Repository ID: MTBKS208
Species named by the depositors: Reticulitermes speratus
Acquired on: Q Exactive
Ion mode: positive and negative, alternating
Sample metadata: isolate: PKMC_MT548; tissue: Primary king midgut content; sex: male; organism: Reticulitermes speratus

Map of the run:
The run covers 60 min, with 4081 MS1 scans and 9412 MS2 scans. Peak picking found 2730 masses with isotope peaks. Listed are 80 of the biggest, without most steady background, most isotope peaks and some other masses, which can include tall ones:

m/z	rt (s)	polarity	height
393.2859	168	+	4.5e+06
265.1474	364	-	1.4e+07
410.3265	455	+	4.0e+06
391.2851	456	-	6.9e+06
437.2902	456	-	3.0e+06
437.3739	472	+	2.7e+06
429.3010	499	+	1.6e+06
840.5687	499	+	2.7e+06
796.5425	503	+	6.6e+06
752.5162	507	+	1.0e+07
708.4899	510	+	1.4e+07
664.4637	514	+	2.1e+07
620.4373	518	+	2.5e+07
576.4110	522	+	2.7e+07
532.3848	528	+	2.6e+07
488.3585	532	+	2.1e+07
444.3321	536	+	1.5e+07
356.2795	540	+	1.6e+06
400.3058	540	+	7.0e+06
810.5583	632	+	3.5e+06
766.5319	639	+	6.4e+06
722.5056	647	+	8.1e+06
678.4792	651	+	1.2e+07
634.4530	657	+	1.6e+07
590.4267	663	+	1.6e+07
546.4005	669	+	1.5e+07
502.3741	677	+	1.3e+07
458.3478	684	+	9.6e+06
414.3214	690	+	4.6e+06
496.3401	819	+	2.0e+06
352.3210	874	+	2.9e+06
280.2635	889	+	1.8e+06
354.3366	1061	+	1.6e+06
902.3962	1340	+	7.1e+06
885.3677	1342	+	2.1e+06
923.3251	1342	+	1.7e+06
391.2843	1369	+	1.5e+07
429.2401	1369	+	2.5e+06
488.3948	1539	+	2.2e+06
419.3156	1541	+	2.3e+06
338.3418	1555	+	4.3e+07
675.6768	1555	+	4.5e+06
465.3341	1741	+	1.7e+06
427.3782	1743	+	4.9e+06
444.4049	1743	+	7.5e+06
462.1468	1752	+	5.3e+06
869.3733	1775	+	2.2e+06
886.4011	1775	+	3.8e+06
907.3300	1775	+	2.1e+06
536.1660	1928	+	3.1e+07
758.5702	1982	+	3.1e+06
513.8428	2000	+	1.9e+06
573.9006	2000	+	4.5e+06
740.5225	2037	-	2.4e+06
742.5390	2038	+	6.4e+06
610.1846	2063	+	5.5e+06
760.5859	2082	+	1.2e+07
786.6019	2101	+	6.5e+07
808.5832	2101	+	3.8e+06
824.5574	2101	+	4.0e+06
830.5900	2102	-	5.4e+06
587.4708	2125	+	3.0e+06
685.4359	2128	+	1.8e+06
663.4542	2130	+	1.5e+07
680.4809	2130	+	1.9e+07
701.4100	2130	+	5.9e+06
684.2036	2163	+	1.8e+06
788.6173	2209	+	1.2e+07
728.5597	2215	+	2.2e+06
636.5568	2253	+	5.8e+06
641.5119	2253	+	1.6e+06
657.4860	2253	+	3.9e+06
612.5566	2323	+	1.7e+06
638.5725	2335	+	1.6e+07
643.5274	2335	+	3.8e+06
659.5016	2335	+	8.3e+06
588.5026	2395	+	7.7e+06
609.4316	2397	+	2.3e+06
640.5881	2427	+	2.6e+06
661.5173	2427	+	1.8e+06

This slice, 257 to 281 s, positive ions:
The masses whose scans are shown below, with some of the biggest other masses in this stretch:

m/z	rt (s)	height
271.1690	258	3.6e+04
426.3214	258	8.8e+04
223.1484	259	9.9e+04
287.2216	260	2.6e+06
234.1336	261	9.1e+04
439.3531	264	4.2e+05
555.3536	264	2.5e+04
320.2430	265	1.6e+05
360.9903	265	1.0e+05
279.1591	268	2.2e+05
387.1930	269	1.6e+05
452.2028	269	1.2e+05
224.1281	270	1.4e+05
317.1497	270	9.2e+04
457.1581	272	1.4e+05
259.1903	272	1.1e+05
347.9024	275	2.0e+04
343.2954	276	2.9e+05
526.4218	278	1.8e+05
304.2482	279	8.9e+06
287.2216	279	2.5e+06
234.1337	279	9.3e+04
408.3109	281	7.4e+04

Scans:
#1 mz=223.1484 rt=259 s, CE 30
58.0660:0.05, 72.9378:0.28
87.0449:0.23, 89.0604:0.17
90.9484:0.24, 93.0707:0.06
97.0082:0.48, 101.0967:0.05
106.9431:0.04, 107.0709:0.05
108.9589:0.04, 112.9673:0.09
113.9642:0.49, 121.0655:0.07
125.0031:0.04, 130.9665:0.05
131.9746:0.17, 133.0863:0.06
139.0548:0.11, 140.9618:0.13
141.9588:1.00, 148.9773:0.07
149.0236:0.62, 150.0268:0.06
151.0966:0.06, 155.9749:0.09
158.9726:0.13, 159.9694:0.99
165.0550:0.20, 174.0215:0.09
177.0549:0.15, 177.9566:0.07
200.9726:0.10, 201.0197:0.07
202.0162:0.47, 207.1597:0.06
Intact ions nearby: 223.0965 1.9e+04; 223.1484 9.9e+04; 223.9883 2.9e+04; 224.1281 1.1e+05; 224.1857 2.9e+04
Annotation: No confident formula. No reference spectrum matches.

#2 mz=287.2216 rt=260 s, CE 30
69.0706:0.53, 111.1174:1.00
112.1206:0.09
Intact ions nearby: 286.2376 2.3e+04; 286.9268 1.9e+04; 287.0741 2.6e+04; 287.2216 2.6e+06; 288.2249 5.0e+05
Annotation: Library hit: 2,2,4-Trimethyl-1,3-pentadienol diisobutyrate; C16H30O4; [M+H]+; CC(C)C(=O)OCC(C)(C)C(OC(=O)C(C)C)C(C)C.
Peaks:
- 69.0706 C5H9+
- 111.1174 C8H15+

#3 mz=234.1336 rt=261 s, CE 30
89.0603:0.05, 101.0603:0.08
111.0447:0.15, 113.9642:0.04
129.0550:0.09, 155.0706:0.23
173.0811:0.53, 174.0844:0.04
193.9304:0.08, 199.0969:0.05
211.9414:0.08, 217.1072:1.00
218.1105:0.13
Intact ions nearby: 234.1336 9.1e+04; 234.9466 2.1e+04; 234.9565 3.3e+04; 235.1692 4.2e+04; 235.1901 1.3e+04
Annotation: Ion formula C10H20NO5+; adduct and structure open.
Peaks:
- 89.0603 C4H9O2+
- 101.0603 C5H9O2+
- 111.0447 C6H7O2+
- 129.0550 C6H9O3+
- 155.0706 C8H11O3+
- 173.0811 C8H13O4+ loss of C2H7NO
- 199.0969 C10H15O4+ loss of H2O + NH3
- 217.1072 C10H17O5+ loss of NH3

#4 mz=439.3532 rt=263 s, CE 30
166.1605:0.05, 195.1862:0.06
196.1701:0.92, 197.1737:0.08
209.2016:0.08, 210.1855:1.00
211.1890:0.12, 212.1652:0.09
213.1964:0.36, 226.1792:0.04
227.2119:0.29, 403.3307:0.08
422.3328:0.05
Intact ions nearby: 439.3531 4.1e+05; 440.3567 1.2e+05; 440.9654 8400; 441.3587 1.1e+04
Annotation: Ion formula C25H47N2O4+; adduct and structure open.
Peaks:
- 166.1605 C11H20N+
- 195.1862 C12H23N2+
- 196.1701 C12H22NO+
- 209.2016 C13H25N2+
- 210.1855 C13H24NO+
- 212.1652 C12H22NO2+
- 213.1964 C12H25N2O+
- 227.2119 C13H27N2O+

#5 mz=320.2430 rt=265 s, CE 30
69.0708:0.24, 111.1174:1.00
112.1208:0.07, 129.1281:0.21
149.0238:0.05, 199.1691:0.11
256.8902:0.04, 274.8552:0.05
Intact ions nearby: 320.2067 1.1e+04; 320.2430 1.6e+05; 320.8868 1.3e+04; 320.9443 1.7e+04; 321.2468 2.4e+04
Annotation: Ion C16H34NO5+, likely [M+NH4]+ of C16H30O5; structure open.
Peaks:
- 69.0708 C5H9+
- 111.1174 C8H15+
- 129.1281 C8H17O+
- 199.1691 C12H23O2+

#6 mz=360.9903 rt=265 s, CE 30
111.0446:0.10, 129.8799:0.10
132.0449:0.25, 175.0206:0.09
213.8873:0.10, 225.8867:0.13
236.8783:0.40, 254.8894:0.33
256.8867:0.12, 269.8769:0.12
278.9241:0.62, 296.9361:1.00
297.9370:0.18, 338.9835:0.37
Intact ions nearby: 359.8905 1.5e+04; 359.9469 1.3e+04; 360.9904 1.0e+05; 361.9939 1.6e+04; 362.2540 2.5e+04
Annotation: Likely inorganic or metal-containing ion.

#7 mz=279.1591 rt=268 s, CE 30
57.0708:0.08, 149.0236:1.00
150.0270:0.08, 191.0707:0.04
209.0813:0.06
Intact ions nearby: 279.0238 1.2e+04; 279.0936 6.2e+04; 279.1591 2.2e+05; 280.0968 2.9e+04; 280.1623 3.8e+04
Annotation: Ion C16H23O4+, likely [M+H]+ of C16H22O4; structure open.
Peaks:
- 57.0708 C4H9+
- 149.0236 C8H5O3+
- 191.0707 C11H11O3+ loss of C5H12O
- 209.0813 C11H13O4+ loss of C5H10
Possible structures for C16H22O4 [M+H]+ (probability):
- 2-O-pentan-2-yl 1-O-propyl benzene-1,2-dicarboxylate, CCCOC(=O)c1ccccc1C(=O)OC(C)CCC (0.05)
- Dibutyl phthalate, CCCCOC(=O)c1ccccc1C(=O)OCCCC (0.04)
- Diisobutyl phthalate, CC(C)COC(=O)c1ccccc1C(=O)OCC(C)C (0.03)
- not listed (0.88)

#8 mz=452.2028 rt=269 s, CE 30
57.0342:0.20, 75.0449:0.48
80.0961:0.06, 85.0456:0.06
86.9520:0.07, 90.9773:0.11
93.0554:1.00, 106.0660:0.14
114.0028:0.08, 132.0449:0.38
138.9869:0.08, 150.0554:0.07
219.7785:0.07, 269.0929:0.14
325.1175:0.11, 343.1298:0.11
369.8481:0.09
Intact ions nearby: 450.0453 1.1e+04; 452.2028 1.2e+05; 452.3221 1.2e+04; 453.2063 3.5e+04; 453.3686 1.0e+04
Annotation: Ion C21H30N3O8+, likely [M+NH4]+ of C21H26N2O8; structure open.
Peaks:
- 57.0342 C3H5O+
- 75.0449 C3H7O2+
- 93.0554 C3H9O3+
- 106.0660 C7H8N+
- 132.0449 C8H6NO+
- 150.0554 C8H8NO2+
- 325.1175 C15H19NO7+•
- 343.1298 C18H19N2O5+
Possible structures for C21H26N2O8 [M+NH4]+ (probability):
- O=C(Nc1ccc(Cc2ccc(NC(=O)OCC(O)CO)cc2)cc1)OCC(O)CO (in silico) (0.21)
- O=C(Nc1ccc(Cc2ccc(NC(=O)OC(CO)CO)cc2)cc1)OC(CO)CO (0.06)
- not listed (0.73)

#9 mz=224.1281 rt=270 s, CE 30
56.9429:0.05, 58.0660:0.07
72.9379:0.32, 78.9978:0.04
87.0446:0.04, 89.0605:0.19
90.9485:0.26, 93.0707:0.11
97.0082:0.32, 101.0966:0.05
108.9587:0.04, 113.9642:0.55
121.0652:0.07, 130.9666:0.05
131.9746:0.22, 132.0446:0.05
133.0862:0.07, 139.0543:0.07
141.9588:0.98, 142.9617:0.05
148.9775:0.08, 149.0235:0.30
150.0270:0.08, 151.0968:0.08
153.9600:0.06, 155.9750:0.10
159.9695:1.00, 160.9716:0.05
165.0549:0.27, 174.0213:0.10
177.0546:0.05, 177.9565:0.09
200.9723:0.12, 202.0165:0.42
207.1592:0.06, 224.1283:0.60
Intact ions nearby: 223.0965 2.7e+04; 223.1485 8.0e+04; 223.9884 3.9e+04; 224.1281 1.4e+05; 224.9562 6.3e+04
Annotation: Best ion formula, uncertain: C12H18NO3+. This spectrum alone may not be enough to confirm it. Much of the strong signal is not assigned to this ion.

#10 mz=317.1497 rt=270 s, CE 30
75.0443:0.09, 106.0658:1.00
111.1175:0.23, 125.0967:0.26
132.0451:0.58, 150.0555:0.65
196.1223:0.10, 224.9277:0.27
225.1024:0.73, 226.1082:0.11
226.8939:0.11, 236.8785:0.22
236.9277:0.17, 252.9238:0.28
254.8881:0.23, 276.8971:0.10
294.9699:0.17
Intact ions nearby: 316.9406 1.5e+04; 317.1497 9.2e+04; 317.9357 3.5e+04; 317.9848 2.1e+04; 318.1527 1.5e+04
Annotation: Tentative formulas, best first: C17H21N2O4+ 0.94. If right, neutral C17H20N2O4, [M+H]+. Assuming C17H21N2O4+: assigned product ions: 225.1024 C14H13N2O+, 150.0555 C8H8NO2+, 132.0451 C8H6NO+, 125.0967 C8H13O+, 111.1175 C8H15+, 106.0658 C7H8N+, 75.0443 C3H7O2+. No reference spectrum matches.

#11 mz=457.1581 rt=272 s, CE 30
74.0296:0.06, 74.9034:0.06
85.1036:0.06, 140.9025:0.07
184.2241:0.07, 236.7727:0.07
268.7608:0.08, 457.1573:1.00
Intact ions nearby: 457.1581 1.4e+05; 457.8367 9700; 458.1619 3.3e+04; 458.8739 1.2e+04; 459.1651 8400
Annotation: Ion formula C21H26N2NaO8+; adduct and structure open. This ion alone may not settle the call.

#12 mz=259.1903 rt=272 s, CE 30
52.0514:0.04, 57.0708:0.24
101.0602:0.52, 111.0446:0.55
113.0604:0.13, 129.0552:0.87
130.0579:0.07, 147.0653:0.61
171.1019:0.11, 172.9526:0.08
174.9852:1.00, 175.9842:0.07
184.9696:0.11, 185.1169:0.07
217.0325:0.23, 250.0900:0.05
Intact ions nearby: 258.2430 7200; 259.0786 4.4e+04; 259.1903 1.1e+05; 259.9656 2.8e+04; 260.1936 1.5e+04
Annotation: Tentatively dibutyladipate, CCCCOC(=O)CCCCC(=O)OCCCC (C14H26O4, [M+H]+).
Peaks:
- 57.0708 C4H9+
- 101.0602 C5H9O2+
- 111.0446 C6H7O2+
- 113.0604 C6H9O2+
- 129.0552 C6H9O3+
- 147.0653 C6H11O4+
- 171.1019 C9H15O3+ loss of C5H12O
- 185.1169 C10H17O3+ loss of C4H10O
Possible structures for C14H26O4 [M+H]+ (probability):
- dibutyladipate, CCCCOC(=O)CCCCC(=O)OCCCC (0.54)
- Diisobutyl adipate, CC(C)COC(=O)CCCCC(=O)OCC(C)C (0.19)
- not listed (0.27)

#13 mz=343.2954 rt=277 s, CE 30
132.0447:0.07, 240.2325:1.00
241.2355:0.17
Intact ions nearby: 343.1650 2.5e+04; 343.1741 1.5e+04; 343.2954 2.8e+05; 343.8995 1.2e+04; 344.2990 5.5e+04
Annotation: Ion formula C19H39N2O3+; adduct and structure open.
Peaks:
- 240.2325 C15H30NO+

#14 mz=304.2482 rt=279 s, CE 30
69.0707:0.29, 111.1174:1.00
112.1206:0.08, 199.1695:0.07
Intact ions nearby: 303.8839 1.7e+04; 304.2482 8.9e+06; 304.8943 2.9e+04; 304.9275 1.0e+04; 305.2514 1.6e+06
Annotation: [M+NH4]+ of C16H30O4, probably 2,2,4-Trimethyl-1,3-pentadienol diisobutyrate, CC(C)C(=O)OCC(C)(C)C(OC(=O)C(C)C)C(C)C. Likely class: Carboxylic acids and derivatives.
Peaks:
- 69.0707 C5H9+
- 111.1174 C8H15+
- 199.1695 C12H23O2+
Possible structures for C16H30O4 [M+NH4]+ (probability):
- 2,2,4-Trimethyl-1,3-pentadienol diisobutyrate, CC(C)C(=O)OCC(C)(C)C(OC(=O)C(C)C)C(C)C (0.87)
- (3-butanoyloxy-2,2,4-trimethylpentyl) butanoate, CCCC(=O)OCC(C)(C)C(OC(=O)CCC)C(C)C (0.04)
- not listed (0.09)

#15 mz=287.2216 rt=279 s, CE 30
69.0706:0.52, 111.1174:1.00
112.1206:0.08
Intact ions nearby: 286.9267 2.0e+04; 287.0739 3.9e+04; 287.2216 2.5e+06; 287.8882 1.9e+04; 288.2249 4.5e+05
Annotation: Neutral formula C16H30O4 ([M+H]+); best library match 2,2,4-Trimethyl-1,3-pentadienol diisobutyrate, SMILES CC(C)C(=O)OCC(C)(C)C(OC(=O)C(C)C)C(C)C.
Peaks:
- 69.0706 C5H9+
- 111.1174 C8H15+

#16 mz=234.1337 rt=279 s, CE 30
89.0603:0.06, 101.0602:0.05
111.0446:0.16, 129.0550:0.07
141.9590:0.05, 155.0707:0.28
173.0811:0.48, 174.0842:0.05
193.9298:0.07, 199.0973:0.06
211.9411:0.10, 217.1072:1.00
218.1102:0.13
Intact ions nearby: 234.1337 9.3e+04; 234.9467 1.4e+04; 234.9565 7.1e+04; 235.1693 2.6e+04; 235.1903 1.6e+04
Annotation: Ion formula C10H20NO5+; adduct and structure open.
Peaks:
- 89.0603 C4H9O2+
- 101.0602 C5H9O2+
- 111.0446 C6H7O2+
- 129.0550 C6H9O3+
- 155.0707 C8H11O3+
- 173.0811 C8H13O4+ loss of C2H7NO
- 199.0973 C10H15O4+ loss of H2O + NH3
- 217.1072 C10H17O5+ loss of NH3

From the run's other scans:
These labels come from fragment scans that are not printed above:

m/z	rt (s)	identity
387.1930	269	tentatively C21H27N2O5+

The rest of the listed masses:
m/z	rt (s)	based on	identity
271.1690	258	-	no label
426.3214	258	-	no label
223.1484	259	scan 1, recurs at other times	no label (perhaps background, or a peak's tail)
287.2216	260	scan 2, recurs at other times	putatively 2,2,4-Trimethyl-1,3-pentadienol diisobutyrate, C16H30O4 [M+H]+, usually a lab contaminant (perhaps background, or a peak's tail)
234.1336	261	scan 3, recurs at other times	C10H20NO5+ (perhaps background, or a peak's tail)
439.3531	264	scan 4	C25H47N2O4+
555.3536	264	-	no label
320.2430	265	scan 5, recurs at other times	probably C16H30O5 [M+NH4]+ (perhaps background, or a peak's tail)
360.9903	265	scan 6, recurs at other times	probably an inorganic or metal-containing ion (perhaps background, or a peak's tail)
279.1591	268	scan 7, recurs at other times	probably C16H22O4 [M+H]+ (perhaps background, or a peak's tail)
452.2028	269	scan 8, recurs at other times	probably C21H26N2O8 [M+NH4]+ (perhaps background, or a peak's tail)
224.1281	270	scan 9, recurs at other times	tentatively C12H18NO3+ (the spectrum may be mixed) (perhaps background, or a peak's tail)
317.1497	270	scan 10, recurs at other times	no label (perhaps background, or a peak's tail)
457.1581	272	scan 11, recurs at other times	probably C21H26N2NaO8+ (perhaps background, or a peak's tail)
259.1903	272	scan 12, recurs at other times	tentatively dibutyladipate, C14H26O4 [M+H]+, usually a lab contaminant (perhaps background, or a peak's tail)
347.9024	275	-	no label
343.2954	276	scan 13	C19H39N2O3+
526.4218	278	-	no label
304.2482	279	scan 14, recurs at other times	likely 2,2,4-Trimethyl-1,3-pentadienol diisobutyrate, C16H30O4 [M+NH4]+, usually a lab contaminant (perhaps background, or a peak's tail)
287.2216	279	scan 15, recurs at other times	putatively 2,2,4-Trimethyl-1,3-pentadienol diisobutyrate, C16H30O4 [M+H]+, usually a lab contaminant (perhaps background, or a peak's tail)
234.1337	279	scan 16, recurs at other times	C10H20NO5+ (perhaps background, or a peak's tail)
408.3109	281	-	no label